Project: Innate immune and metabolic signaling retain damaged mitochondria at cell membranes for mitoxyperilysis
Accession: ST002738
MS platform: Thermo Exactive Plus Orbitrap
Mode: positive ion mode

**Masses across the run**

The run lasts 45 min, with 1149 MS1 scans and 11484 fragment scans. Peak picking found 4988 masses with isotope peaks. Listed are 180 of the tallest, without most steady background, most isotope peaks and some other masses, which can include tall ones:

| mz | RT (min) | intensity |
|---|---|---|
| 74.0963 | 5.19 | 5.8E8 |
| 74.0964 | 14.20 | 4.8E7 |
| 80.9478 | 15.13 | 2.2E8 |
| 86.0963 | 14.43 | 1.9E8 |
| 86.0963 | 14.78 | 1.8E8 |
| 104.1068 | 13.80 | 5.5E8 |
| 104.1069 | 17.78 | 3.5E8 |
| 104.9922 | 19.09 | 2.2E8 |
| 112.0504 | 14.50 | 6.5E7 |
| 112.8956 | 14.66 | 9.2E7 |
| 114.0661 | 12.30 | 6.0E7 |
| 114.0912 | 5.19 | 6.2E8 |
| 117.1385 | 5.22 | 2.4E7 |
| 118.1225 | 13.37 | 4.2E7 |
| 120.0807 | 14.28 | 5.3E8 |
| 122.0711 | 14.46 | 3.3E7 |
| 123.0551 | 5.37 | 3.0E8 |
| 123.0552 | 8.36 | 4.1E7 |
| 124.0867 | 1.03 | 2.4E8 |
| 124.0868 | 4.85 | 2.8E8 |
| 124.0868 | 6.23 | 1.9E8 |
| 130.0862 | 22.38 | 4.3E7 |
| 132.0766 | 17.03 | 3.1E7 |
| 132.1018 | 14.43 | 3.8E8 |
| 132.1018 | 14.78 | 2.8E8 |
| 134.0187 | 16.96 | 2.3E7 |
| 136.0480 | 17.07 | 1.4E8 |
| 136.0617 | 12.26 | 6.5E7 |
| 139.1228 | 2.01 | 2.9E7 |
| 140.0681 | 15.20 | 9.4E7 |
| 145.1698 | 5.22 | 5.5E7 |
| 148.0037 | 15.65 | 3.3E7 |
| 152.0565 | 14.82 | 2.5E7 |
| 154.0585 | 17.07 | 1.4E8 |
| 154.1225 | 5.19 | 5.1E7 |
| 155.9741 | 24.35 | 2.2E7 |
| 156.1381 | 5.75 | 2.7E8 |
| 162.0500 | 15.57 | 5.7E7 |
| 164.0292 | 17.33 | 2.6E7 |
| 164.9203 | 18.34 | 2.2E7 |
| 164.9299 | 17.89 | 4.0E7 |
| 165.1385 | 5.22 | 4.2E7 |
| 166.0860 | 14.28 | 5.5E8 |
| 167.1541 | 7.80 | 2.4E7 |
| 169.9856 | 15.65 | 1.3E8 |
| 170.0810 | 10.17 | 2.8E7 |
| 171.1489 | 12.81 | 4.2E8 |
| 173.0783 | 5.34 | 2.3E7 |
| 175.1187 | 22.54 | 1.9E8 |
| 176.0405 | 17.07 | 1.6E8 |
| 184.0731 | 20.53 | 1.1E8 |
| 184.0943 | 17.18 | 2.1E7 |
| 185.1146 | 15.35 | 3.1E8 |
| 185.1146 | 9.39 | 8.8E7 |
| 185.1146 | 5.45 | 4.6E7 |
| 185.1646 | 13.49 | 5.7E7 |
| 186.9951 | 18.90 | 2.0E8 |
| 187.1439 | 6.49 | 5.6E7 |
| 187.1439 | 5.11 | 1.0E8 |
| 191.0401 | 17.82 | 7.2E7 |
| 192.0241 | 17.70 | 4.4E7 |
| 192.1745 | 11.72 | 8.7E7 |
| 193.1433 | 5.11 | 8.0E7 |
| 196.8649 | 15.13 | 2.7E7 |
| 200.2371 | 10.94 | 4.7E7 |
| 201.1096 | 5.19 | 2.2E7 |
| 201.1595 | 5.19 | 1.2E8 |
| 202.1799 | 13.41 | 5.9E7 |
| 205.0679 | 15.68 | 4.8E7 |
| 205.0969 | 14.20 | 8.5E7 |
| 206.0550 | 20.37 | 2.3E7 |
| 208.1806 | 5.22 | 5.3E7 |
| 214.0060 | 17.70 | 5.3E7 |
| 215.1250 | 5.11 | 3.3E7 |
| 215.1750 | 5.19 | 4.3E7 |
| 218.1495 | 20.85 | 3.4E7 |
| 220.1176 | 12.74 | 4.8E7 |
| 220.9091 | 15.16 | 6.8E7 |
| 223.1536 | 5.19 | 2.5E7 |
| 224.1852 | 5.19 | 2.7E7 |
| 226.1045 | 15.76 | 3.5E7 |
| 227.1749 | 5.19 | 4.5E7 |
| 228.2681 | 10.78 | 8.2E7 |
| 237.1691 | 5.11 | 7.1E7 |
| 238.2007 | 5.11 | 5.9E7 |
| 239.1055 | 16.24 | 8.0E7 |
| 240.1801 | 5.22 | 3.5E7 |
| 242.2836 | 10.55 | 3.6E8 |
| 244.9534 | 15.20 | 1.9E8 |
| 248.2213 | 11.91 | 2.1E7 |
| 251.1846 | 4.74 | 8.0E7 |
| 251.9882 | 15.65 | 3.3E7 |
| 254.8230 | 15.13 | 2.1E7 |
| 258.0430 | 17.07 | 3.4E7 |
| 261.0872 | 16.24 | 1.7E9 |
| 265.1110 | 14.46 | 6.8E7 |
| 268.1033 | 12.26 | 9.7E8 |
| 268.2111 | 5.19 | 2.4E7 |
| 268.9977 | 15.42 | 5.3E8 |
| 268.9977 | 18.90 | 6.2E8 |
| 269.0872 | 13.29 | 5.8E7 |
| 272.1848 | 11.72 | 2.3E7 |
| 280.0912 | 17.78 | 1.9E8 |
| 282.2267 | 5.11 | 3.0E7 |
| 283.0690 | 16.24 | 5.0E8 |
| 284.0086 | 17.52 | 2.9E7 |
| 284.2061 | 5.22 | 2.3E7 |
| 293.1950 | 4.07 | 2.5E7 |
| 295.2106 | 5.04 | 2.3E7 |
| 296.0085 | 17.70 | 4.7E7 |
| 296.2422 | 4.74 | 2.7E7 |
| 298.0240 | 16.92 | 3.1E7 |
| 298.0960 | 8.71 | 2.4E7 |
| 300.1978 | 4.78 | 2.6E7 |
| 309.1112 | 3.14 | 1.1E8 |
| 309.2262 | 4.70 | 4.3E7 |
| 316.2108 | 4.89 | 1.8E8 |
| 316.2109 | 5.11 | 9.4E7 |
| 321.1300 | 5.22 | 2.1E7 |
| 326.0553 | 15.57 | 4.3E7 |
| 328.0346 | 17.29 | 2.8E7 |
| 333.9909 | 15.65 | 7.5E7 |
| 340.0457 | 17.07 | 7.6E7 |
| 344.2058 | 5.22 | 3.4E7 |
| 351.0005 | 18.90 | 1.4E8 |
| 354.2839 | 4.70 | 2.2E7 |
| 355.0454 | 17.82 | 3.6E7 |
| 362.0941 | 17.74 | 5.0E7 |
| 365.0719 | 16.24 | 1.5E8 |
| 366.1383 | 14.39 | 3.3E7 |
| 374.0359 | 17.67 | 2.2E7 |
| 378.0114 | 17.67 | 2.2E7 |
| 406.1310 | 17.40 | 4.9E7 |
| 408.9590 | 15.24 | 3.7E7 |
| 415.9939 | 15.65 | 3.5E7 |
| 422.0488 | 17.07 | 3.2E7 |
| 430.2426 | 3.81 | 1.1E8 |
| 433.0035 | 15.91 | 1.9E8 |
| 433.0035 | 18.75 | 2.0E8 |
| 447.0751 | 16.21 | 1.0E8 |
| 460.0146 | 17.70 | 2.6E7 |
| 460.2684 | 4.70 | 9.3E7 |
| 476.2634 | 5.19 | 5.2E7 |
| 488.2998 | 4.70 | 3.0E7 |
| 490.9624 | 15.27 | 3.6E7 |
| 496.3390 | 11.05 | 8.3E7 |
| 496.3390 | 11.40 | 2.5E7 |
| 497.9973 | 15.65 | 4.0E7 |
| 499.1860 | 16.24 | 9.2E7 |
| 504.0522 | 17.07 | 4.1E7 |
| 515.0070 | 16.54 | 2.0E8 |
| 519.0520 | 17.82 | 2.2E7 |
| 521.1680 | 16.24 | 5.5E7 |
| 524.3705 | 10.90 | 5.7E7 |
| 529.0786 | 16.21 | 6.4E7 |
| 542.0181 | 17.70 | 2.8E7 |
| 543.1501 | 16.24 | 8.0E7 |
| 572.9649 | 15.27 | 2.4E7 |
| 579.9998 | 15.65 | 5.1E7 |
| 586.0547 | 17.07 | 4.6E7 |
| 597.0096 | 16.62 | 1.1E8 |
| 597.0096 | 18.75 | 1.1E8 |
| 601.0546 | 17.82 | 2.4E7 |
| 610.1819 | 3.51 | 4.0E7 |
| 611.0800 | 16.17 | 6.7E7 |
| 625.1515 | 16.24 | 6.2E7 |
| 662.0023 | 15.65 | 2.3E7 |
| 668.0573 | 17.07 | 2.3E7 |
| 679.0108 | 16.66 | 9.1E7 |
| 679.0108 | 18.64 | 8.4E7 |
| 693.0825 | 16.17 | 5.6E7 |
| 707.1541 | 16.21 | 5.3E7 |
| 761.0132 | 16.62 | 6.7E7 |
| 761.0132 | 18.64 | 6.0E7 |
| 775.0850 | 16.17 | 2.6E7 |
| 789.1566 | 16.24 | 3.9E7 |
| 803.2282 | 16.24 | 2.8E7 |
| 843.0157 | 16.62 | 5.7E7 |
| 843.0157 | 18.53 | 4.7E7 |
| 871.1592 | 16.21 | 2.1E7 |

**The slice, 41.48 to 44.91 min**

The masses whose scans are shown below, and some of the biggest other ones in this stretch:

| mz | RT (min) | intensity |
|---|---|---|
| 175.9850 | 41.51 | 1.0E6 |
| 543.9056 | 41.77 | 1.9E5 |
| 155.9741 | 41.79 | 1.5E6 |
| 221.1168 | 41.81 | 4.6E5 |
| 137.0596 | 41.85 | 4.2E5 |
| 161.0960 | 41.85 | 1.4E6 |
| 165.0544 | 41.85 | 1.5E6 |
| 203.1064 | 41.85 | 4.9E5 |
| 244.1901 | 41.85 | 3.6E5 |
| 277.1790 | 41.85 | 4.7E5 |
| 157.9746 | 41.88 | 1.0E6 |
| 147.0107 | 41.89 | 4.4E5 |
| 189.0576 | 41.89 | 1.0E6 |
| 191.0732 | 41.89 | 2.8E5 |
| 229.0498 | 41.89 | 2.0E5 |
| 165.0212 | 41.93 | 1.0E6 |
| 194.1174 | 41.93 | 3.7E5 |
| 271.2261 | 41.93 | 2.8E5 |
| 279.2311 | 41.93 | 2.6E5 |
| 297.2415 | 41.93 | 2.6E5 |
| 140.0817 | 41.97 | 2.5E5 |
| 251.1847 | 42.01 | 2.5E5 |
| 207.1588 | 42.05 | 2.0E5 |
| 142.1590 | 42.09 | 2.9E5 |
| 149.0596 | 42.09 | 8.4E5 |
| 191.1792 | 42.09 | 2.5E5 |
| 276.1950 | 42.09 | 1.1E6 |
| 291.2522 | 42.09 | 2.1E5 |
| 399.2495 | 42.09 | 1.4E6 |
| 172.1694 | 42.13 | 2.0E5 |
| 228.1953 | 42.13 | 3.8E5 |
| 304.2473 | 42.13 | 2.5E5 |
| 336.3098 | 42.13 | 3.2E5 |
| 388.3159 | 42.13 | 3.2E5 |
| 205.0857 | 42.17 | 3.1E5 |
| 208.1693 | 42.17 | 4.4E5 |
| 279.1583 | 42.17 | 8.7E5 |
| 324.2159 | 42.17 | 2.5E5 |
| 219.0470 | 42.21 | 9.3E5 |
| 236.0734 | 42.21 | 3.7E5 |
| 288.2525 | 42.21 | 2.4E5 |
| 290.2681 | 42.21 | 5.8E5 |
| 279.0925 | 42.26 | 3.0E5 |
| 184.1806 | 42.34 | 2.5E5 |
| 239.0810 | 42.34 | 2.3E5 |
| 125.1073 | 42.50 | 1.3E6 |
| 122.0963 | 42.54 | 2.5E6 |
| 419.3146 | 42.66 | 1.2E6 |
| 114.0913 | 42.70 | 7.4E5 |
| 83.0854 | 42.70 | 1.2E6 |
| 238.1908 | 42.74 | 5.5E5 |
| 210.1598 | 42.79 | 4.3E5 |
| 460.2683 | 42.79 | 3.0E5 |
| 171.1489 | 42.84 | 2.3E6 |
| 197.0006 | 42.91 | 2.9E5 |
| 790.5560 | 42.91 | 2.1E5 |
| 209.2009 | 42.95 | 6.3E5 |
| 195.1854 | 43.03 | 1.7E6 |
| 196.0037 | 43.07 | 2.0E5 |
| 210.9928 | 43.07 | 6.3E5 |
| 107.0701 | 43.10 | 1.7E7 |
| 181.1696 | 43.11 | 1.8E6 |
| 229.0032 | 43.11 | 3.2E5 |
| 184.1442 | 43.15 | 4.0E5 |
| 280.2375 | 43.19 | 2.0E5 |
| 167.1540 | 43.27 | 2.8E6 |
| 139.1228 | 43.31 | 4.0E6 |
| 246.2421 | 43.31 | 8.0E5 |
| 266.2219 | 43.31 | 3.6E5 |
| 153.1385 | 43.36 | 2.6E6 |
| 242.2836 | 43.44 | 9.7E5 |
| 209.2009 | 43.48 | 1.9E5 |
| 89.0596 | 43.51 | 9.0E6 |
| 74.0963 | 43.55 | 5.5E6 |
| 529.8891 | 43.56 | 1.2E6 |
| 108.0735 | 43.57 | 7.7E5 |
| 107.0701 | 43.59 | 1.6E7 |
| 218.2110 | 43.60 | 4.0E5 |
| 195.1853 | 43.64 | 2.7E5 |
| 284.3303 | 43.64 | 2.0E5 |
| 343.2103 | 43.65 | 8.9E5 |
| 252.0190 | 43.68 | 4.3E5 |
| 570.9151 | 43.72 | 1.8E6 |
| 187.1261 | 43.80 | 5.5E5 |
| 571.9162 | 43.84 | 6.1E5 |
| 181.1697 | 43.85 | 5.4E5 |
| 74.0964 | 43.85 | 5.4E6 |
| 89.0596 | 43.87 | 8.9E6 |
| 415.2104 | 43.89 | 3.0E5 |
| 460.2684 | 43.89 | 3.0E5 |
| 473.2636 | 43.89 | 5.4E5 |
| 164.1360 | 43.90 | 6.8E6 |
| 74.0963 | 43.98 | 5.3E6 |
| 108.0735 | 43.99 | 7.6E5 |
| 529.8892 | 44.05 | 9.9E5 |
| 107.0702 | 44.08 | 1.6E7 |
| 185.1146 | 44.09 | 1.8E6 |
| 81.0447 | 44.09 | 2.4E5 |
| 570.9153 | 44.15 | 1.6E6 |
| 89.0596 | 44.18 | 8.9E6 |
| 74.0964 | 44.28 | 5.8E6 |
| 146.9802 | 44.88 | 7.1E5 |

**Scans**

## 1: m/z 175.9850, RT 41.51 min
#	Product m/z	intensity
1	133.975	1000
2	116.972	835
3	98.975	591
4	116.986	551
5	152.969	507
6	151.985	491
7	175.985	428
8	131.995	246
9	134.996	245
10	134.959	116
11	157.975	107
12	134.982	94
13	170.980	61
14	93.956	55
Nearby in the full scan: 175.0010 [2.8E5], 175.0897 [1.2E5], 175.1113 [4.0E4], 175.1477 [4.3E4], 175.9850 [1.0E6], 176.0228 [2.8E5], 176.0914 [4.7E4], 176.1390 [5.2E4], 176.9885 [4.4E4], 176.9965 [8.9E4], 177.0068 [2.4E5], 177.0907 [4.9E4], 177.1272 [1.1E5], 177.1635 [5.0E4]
Reads as inorganic or metal-containing ion.

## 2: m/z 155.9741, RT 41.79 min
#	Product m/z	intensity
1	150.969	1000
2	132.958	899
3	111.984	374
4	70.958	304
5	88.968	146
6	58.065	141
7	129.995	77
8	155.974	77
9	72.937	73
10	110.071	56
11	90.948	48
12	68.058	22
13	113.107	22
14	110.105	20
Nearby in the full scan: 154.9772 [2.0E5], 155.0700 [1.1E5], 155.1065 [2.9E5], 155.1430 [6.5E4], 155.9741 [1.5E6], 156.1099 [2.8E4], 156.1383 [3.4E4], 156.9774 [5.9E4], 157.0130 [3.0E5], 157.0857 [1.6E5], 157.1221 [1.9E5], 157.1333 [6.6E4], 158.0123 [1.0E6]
Reads as inorganic or metal-containing ion.

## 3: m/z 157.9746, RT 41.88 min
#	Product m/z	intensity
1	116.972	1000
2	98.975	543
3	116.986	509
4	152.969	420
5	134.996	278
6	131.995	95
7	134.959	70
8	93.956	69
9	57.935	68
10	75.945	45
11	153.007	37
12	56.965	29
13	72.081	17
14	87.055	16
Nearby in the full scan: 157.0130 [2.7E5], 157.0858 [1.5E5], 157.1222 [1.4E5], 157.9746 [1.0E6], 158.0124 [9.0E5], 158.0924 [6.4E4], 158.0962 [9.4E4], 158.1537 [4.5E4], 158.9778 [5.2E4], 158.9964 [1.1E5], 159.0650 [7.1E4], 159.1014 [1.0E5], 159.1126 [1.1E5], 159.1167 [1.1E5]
Reads as inorganic or metal-containing ion. The spectrum may be mixed.

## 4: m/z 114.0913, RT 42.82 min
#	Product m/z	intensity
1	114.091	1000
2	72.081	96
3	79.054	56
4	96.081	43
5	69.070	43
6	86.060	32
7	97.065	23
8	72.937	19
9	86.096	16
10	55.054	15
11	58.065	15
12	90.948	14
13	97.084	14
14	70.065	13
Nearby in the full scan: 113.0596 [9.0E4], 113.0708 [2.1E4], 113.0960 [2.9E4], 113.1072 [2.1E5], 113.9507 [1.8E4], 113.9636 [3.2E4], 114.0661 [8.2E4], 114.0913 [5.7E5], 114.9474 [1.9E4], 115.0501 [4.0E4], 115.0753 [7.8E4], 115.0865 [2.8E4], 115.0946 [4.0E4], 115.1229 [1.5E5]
The ion is C6H12NO+.
Assigned peaks: 55.054 = C4H7+ (C2H5NO lost); 58.065 = C3H8N+ (C3H4O lost); 69.070 = C5H9+ (CH3NO lost); 70.065 = C4H8N+ (C2H4O lost); 72.081 = C4H10N+ (C2H2O lost); 79.054 = C6H7+ (H2O + NH3 lost); 86.060 = C4H8NO+ (C2H4 lost); 86.096 = C5H12N+ (CO lost); 96.081 = C6H10N+ (H2O lost); 97.065 = C6H9O+ (NH3 lost); 114.091 = C6H12NO+ (precursor)

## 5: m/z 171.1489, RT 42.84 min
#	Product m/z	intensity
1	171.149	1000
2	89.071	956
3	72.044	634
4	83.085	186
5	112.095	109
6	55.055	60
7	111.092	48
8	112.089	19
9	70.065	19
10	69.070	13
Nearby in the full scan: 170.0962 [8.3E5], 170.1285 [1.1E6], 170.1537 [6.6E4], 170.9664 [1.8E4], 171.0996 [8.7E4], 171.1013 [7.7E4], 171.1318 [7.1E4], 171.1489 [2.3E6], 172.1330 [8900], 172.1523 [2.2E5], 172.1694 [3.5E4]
Ion C9H19N2O+, likely [M+H]+ of C9H18N2O; structure open.
Assigned peaks: 55.055 = C4H7+; 72.044 = C3H6NO+ (C6H13N lost); 83.085 = C6H11+ (C3H8N2O lost); 89.071 = C3H9N2O+ (C6H10 lost); 111.092 = C6H11N2+ (C3H8O lost); 171.149 = C9H19N2O+ (precursor)
Ranked candidates for C9H18N2O [M+H]+: 3-Cyclohexyl-1,1-dimethylurea, CN(C)C(=O)NC1CCCCC1 (0.28); something else (0.72)

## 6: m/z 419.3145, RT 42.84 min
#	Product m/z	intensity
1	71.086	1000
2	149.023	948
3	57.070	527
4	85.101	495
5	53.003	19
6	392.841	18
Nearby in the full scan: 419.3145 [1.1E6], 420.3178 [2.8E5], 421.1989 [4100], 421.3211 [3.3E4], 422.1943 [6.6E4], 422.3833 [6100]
Level 4: C26H43O4+.
Assigned peaks: 57.070 = C4H9+; 71.086 = C5H11+; 85.101 = C6H13+; 149.023 = C8H5O3+

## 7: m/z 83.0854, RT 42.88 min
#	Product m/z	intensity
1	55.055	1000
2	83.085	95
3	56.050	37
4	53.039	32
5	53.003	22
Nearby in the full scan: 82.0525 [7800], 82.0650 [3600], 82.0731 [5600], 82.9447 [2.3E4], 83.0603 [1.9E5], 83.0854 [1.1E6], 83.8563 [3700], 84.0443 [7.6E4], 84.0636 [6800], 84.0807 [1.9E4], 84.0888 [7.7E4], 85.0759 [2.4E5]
The ion is C6H11+.
Assigned peaks: 55.055 = C4H7+ (C2H4 lost); 83.085 = C6H11+ (precursor)

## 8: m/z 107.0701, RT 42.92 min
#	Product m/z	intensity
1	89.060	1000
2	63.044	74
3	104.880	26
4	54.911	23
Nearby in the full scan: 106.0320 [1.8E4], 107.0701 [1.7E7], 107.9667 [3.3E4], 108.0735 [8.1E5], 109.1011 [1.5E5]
The ion is C4H11O3+.
Assigned peaks: 63.044 = C2H7O2+ (C2H4O lost); 89.060 = C4H9O2+ (H2O lost)
Ranked candidates for C4H10O3 [M+H]+: Diethylene glycol, OCCOCCO (0.09); 1,2,4-Butanetriol, OCCC(O)CO (0.06); something else (0.85)

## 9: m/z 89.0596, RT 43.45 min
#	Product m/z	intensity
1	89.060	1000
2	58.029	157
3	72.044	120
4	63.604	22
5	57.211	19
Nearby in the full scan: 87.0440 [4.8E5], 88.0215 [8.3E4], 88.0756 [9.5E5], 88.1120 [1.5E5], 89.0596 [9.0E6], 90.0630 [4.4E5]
The ion is C4H9O2+. Another ion of the same compound would help confirm this.

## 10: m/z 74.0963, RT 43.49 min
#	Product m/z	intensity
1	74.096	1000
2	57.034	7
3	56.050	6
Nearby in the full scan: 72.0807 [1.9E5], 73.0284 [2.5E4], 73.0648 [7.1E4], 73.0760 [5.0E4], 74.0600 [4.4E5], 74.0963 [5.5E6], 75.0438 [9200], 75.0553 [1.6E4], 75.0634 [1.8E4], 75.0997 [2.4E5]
The ion is C4H12N+.

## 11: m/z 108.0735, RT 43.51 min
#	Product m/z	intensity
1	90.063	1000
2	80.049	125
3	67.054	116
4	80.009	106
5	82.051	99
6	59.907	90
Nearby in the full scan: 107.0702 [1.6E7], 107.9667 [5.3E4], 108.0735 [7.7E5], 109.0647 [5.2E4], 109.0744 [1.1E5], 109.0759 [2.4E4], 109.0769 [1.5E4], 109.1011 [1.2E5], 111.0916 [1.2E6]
The ion is C4H11O3+. What was isolated is the M+1 isotope of that ion.

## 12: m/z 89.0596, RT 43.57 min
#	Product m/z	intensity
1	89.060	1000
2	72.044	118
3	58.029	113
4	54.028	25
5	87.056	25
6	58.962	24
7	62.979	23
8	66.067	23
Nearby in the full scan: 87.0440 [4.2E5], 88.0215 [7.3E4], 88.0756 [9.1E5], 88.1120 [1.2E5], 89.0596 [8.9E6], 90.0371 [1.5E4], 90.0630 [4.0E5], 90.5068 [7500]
Ion formula probably C4H9O2+. Possibly formed in the source.

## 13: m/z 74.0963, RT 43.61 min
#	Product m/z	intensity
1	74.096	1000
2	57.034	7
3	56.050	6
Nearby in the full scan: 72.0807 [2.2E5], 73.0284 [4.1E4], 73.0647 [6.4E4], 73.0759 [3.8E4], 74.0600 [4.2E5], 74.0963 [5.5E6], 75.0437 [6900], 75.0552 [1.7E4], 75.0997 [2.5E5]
The ion is C4H12N+.

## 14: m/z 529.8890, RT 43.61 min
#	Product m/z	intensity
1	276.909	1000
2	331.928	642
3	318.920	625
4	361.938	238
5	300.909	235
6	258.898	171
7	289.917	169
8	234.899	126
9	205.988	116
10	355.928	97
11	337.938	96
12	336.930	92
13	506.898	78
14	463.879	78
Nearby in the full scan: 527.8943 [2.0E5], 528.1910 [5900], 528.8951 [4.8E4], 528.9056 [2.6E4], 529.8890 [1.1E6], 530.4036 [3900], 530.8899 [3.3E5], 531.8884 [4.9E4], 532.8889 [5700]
Reads as inorganic or metal-containing ion.

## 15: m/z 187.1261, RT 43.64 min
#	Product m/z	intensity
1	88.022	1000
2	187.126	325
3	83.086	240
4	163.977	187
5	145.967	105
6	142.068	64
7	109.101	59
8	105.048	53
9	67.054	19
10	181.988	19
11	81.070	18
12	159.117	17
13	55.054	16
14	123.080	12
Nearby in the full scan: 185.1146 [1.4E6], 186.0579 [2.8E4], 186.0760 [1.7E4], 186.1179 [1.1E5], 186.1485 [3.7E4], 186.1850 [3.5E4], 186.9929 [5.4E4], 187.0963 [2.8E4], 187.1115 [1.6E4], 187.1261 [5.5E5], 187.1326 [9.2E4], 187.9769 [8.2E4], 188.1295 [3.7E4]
Likely 3-cyclohexyl-1,1-dimethylthiourea, CN(C)C(=S)NC1CCCCC1 (C9H18N2S, [M+H]+).
Assigned peaks: 83.086 = C6H11+ from *C1CCCCC1; 88.022 = C3H6NS+ (C6H13N lost); 105.048 = C3H9N2S+ (C6H10 lost); 109.101 = C8H13+ (CH6N2S lost); 142.068 = C7H12NS+ (C2H7N lost); 187.126 = C9H19N2S+ (precursor)
Ranked candidates for C9H18N2S [M+H]+: 3-cyclohexyl-1,1-dimethylthiourea, CN(C)C(=S)NC1CCCCC1 (0.73); something else (0.27)

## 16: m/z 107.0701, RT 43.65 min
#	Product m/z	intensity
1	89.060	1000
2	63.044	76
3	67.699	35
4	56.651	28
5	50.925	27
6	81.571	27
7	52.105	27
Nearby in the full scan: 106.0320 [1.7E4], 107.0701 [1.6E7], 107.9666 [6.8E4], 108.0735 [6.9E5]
Ion C4H11O3+, likely [M+H]+ of C4H10O3; structure open.
Assigned peaks: 63.044 = C2H7O2+ (C2H4O lost); 89.060 = C4H9O2+ (H2O lost)
Ranked candidates for C4H10O3 [M+H]+: Diethylene glycol, OCCOCCO (0.41); 1,2,4-Butanetriol, OCCC(O)CO (0.17); 3-methoxypropane-1,2-diol, COCC(O)CO (0.09); 1-Deoxy-threitol, CC(O)C(O)CO (0.07); something else (0.26)

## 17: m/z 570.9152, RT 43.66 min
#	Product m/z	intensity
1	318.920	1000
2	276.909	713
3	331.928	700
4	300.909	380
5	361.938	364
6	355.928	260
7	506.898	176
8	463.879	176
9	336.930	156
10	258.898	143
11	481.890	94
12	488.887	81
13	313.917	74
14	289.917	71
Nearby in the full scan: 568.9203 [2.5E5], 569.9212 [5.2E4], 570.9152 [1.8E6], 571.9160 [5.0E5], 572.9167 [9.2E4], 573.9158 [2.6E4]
Reads as inorganic or metal-containing ion.

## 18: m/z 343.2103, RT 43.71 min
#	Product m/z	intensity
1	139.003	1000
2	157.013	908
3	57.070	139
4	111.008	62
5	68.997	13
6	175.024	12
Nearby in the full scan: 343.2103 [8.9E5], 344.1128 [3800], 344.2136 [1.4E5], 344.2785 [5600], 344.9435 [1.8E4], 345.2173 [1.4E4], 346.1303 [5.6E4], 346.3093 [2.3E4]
Tentatively tributyl (Z)-prop-1-ene-1,2,3-tricarboxylate, CCCCOC(=O)C=C(CC(=O)OCCCC)C(=O)OCCCC or a related isomer (C18H30O6, [M+H]+). Class: Carboxylic acids and derivatives.
Assigned peaks: 57.070 = C4H9+; 111.008 = C5H3O3+; 157.013 = C6H5O5+

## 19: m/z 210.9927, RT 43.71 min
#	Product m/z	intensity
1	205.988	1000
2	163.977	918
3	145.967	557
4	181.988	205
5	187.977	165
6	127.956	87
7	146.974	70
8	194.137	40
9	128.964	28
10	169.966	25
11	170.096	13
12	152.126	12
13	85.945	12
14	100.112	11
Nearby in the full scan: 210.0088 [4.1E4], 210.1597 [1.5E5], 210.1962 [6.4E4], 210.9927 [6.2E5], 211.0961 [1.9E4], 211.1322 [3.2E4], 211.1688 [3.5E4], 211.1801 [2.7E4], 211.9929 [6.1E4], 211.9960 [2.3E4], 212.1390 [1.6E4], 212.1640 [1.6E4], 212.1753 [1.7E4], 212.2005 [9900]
Reads as inorganic or metal-containing ion.

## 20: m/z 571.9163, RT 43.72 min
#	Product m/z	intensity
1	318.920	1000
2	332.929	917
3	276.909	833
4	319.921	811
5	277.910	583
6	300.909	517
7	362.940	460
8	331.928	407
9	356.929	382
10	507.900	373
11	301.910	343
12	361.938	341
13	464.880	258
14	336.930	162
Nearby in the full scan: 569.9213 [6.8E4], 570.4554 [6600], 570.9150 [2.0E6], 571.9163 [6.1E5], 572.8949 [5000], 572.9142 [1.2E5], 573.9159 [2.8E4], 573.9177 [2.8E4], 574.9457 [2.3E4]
Reads as inorganic or metal-containing ion.

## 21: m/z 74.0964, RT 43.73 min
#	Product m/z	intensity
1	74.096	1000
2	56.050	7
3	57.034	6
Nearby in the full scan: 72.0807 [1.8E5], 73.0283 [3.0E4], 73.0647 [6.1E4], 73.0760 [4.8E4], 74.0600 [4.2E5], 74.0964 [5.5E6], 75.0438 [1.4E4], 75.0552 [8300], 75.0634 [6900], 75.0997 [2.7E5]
The ion is C4H12N+.

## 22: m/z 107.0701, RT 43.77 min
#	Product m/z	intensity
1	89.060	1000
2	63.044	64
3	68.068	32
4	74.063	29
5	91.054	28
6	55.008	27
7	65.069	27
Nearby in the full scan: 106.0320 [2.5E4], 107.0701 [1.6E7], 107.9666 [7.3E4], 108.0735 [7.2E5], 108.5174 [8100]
Likely Diethylene glycol, OCCOCCO (C4H10O3, [M+H]+). Class: Organooxygen compounds.
Assigned peaks: 63.044 = C2H7O2+ (C2H4O lost); 89.060 = C4H9O2+ (H2O lost)
Ranked candidates for C4H10O3 [M+H]+: Diethylene glycol, OCCOCCO (0.70); something else (0.30)

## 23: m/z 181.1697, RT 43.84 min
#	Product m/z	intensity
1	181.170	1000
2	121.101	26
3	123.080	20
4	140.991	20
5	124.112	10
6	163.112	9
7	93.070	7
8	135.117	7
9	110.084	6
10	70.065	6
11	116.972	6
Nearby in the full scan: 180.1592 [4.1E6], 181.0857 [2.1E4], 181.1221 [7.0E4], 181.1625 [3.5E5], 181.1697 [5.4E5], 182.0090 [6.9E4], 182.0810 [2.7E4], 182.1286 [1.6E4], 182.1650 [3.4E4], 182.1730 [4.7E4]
The ion is C11H21N2+. This scan alone may not settle the call.
Assigned peaks: 70.065 = C4H8N+; 93.070 = C7H9+ (C4H12N2 lost); 121.101 = C9H13+ (C2H8N2 lost); 124.112 = C8H14N+ (C3H7N lost); 135.117 = C10H15+ (CH6N2 lost); 181.170 = C11H21N2+ (precursor)

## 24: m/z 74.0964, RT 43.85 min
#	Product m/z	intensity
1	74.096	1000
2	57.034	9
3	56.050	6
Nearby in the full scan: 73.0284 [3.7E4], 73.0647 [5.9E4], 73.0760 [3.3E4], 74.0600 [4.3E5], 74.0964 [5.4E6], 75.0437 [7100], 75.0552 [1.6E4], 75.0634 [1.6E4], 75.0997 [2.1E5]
The ion is C4H12N+.

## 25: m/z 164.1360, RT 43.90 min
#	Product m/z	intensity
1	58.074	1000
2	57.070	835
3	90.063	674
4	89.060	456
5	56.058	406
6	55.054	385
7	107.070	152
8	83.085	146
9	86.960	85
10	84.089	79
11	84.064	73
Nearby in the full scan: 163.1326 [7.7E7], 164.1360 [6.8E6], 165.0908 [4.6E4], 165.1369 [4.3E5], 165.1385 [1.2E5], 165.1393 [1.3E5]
Not annotated.

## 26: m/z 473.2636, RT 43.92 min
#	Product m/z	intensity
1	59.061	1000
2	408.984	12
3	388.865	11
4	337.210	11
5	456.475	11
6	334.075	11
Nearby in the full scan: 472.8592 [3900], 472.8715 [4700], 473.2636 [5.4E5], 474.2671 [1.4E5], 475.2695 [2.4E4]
Fragments with one fitting formula: 59.061 C2H7N2+. Candidate ion formulas, none certain: C26H37N2O6+ 0.27.

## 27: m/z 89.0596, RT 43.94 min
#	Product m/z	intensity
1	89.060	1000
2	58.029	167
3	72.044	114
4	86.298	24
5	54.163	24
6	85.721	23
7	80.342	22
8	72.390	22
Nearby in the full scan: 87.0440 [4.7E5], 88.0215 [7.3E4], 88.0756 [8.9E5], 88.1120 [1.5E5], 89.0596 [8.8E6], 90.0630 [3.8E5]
The ion is C4H9O2+. Possibly formed in the source.

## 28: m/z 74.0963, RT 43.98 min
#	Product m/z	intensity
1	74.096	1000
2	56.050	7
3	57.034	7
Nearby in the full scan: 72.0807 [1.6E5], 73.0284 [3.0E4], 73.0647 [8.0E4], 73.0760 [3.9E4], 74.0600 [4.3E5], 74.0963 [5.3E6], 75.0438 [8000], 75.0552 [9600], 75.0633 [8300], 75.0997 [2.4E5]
The ion is C4H12N+.

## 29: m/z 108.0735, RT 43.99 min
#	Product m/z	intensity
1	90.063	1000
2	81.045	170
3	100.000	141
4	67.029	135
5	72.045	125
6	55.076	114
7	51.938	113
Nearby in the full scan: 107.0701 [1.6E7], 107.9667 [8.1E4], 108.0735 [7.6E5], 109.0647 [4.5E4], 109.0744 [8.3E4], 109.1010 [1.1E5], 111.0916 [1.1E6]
Ion formula probably C4H11O3+. What was isolated is the M+1 isotope of that ion.

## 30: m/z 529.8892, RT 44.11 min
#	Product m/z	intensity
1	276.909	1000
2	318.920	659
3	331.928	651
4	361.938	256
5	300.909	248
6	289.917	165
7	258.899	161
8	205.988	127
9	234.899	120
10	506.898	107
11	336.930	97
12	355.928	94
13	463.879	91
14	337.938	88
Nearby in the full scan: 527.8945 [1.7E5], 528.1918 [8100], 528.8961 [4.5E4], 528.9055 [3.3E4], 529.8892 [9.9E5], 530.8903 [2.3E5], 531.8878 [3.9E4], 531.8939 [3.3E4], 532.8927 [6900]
Reads as inorganic or metal-containing ion.

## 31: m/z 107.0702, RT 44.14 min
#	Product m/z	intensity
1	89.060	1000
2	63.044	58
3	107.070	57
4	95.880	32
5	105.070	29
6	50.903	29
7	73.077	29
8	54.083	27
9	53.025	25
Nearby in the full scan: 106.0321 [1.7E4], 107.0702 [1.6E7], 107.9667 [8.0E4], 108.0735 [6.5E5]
[M+H]+ of C4H10O3; best candidate, uncertain: Diethylene glycol, OCCOCCO. Class: Organooxygen compounds.
Assigned peaks: 63.044 = C2H7O2+ (C2H4O lost); 89.060 = C4H9O2+ (H2O lost); 107.070 = C4H11O3+ (precursor)
Ranked candidates for C4H10O3 [M+H]+: Diethylene glycol, OCCOCCO (0.70); something else (0.30)

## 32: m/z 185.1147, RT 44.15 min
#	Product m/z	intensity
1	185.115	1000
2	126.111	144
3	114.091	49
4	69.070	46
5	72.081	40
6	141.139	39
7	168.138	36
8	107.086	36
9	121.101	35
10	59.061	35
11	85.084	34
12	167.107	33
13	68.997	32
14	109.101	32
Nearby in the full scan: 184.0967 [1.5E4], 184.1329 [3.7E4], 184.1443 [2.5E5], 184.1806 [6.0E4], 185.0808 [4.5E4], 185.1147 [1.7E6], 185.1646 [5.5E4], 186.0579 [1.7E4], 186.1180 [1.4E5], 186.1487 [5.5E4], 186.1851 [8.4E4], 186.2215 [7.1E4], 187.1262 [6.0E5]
Fragments with one fitting formula: 114.091 C6H12NO+.

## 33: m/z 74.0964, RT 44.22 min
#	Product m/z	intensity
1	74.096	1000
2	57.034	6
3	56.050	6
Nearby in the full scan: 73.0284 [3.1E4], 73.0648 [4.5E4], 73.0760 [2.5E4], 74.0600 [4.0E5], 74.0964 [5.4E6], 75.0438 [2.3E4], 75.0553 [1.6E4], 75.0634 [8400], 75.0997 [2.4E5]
The ion is C4H12N+.

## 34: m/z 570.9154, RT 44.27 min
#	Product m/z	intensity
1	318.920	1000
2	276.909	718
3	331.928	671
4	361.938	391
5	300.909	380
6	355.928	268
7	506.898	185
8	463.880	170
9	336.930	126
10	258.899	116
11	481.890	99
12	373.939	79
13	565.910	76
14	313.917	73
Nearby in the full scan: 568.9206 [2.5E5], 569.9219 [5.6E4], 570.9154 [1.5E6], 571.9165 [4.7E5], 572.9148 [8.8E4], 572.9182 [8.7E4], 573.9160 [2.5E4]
Reads as inorganic or metal-containing ion.

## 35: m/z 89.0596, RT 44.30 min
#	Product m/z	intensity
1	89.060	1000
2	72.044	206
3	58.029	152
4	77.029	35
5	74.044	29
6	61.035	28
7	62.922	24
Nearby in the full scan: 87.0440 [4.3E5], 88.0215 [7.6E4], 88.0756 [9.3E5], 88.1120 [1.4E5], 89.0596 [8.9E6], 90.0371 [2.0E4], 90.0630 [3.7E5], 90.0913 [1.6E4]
Ion formula probably C4H9O2+. Possibly formed in the source.

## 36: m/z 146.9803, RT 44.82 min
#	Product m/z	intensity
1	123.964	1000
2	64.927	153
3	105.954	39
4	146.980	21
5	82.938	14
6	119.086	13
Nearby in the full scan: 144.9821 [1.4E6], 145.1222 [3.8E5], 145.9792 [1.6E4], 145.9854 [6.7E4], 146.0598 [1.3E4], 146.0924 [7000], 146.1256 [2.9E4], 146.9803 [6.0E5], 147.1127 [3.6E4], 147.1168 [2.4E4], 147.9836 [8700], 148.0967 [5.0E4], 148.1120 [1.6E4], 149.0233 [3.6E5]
Likely magnesium adduct ion: MgC2H4N2O2Cl+.

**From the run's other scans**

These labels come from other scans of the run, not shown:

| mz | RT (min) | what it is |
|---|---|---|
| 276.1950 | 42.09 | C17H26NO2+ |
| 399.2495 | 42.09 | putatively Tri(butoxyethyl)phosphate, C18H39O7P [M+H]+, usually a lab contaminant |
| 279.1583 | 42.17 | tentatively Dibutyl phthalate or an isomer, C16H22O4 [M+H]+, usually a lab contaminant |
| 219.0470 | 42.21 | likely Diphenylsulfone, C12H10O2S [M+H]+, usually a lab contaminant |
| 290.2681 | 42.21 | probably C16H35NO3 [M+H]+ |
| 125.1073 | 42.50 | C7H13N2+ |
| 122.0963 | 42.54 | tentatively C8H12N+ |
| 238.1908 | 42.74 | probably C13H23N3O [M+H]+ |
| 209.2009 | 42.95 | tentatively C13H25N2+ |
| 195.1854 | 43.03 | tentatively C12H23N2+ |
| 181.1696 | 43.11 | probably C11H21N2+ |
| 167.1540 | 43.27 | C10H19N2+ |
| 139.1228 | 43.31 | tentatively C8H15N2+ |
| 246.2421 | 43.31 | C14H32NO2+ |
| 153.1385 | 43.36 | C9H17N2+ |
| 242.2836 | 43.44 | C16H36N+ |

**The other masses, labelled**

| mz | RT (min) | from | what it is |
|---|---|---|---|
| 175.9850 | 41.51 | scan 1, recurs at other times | probably an inorganic or metal-containing ion (perhaps background, or a peak's tail) |
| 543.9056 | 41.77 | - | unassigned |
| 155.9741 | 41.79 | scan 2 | probably an inorganic or metal-containing ion |
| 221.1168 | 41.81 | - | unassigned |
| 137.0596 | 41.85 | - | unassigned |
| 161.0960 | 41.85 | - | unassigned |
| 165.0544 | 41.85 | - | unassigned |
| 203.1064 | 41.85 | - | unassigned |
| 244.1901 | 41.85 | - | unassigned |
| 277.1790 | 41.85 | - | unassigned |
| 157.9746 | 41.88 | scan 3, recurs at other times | probably an inorganic or metal-containing ion (perhaps background, or a peak's tail) |
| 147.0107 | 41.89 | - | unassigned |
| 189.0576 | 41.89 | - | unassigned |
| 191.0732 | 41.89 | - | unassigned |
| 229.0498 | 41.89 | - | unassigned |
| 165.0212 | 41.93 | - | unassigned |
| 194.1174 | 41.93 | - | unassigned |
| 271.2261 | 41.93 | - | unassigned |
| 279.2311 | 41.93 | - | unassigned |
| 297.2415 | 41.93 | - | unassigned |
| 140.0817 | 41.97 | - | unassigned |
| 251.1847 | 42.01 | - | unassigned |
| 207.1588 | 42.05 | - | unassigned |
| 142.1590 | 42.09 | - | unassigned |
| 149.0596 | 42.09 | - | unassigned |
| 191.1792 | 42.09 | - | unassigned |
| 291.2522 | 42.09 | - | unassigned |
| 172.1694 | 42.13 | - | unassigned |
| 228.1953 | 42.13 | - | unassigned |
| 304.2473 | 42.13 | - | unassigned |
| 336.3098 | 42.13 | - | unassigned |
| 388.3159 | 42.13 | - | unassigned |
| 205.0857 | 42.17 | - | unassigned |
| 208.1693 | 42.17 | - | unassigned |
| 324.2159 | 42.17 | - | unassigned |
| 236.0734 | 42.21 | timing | probably [M+NH4]+ of the molecule that gives 219.0470 (likely Diphenylsulfone), usually a lab contaminant |
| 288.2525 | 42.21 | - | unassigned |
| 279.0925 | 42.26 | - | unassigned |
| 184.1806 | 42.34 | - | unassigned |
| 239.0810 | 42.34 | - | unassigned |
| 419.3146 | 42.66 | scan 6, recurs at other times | C26H43O4+ (perhaps background, or a peak's tail) |
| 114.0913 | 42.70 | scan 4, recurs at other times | C6H12NO+ (perhaps background, or a peak's tail) |
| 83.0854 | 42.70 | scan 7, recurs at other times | C6H11+ (perhaps background, or a peak's tail) |
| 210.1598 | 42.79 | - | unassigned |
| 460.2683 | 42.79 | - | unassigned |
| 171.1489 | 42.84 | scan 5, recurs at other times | probably C9H18N2O [M+H]+ (perhaps background, or a peak's tail) |
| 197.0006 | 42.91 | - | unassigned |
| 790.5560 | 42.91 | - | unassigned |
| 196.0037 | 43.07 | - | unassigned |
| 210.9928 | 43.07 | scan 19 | probably an inorganic or metal-containing ion |
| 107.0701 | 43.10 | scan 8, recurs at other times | C4H11O3+ (perhaps background, or a peak's tail) |
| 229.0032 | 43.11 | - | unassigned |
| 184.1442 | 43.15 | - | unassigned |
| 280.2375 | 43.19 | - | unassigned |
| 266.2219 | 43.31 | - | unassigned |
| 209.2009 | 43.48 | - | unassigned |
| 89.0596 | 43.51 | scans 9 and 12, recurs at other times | probably C4H9O2+ (perhaps background, or a peak's tail) |
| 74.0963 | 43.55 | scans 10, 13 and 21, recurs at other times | probably C4H12N+ (perhaps background, or a peak's tail) |
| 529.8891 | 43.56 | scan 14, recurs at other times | probably an inorganic or metal-containing ion (perhaps background, or a peak's tail) |
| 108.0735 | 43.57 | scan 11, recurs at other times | perhaps an isotope peak of C4H11O3+ (perhaps background, or a peak's tail) |
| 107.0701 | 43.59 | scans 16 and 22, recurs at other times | likely Diethylene glycol, C4H10O3 [M+H]+, usually a lab contaminant (perhaps background, or a peak's tail) |
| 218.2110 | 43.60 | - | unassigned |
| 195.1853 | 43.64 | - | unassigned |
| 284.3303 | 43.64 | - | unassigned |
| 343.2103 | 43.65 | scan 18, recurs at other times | tentatively tributyl (Z)-prop-1-ene-1,2,3-tricarboxylate or an isomer, C18H30O6 [M+H]+, usually a lab contaminant (perhaps background, or a peak's tail) |
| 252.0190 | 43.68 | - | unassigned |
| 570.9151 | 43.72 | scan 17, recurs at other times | probably an inorganic or metal-containing ion (perhaps background, or a peak's tail) |
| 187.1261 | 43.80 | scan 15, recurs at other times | likely 3-cyclohexyl-1,1-dimethylthiourea, C9H18N2S [M+H]+ (perhaps background, or a peak's tail) |
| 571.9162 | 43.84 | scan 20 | probably an inorganic or metal-containing ion |
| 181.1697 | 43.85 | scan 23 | probably C11H21N2+ |
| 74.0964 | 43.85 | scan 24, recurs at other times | probably C4H12N+ (perhaps background, or a peak's tail) |
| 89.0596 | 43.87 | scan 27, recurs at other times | probably C4H9O2+ (perhaps background, or a peak's tail) |
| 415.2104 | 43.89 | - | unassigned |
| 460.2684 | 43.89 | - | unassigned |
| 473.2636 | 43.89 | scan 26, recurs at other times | unassigned (perhaps background, or a peak's tail) |
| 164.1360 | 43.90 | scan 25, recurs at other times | unassigned (perhaps background, or a peak's tail) |
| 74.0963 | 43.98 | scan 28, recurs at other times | probably C4H12N+ (perhaps background, or a peak's tail) |
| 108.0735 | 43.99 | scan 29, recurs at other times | perhaps an isotope peak of C4H11O3+ (perhaps background, or a peak's tail) |
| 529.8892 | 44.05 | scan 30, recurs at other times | probably an inorganic or metal-containing ion (perhaps background, or a peak's tail) |
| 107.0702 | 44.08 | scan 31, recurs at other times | tentatively Diethylene glycol, C4H10O3 [M+H]+, usually a lab contaminant (perhaps background, or a peak's tail) |
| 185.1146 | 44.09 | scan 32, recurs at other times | unassigned (perhaps background, or a peak's tail) |
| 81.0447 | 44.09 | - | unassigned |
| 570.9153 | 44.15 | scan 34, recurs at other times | probably an inorganic or metal-containing ion (perhaps background, or a peak's tail) |
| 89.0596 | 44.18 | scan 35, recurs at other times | tentatively C4H9O2+ (perhaps background, or a peak's tail) |
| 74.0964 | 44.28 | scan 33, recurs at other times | probably C4H12N+ (perhaps background, or a peak's tail) |
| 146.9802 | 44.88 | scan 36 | probably a magnesium adduct ion |

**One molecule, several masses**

- At 42.21 min, 2 masses probably come from one molecule, likely Diphenylsulfone (C12H10O2S), usually a lab contaminant: 219.0470 [M+H]+ and 236.0734 [M+NH4]+.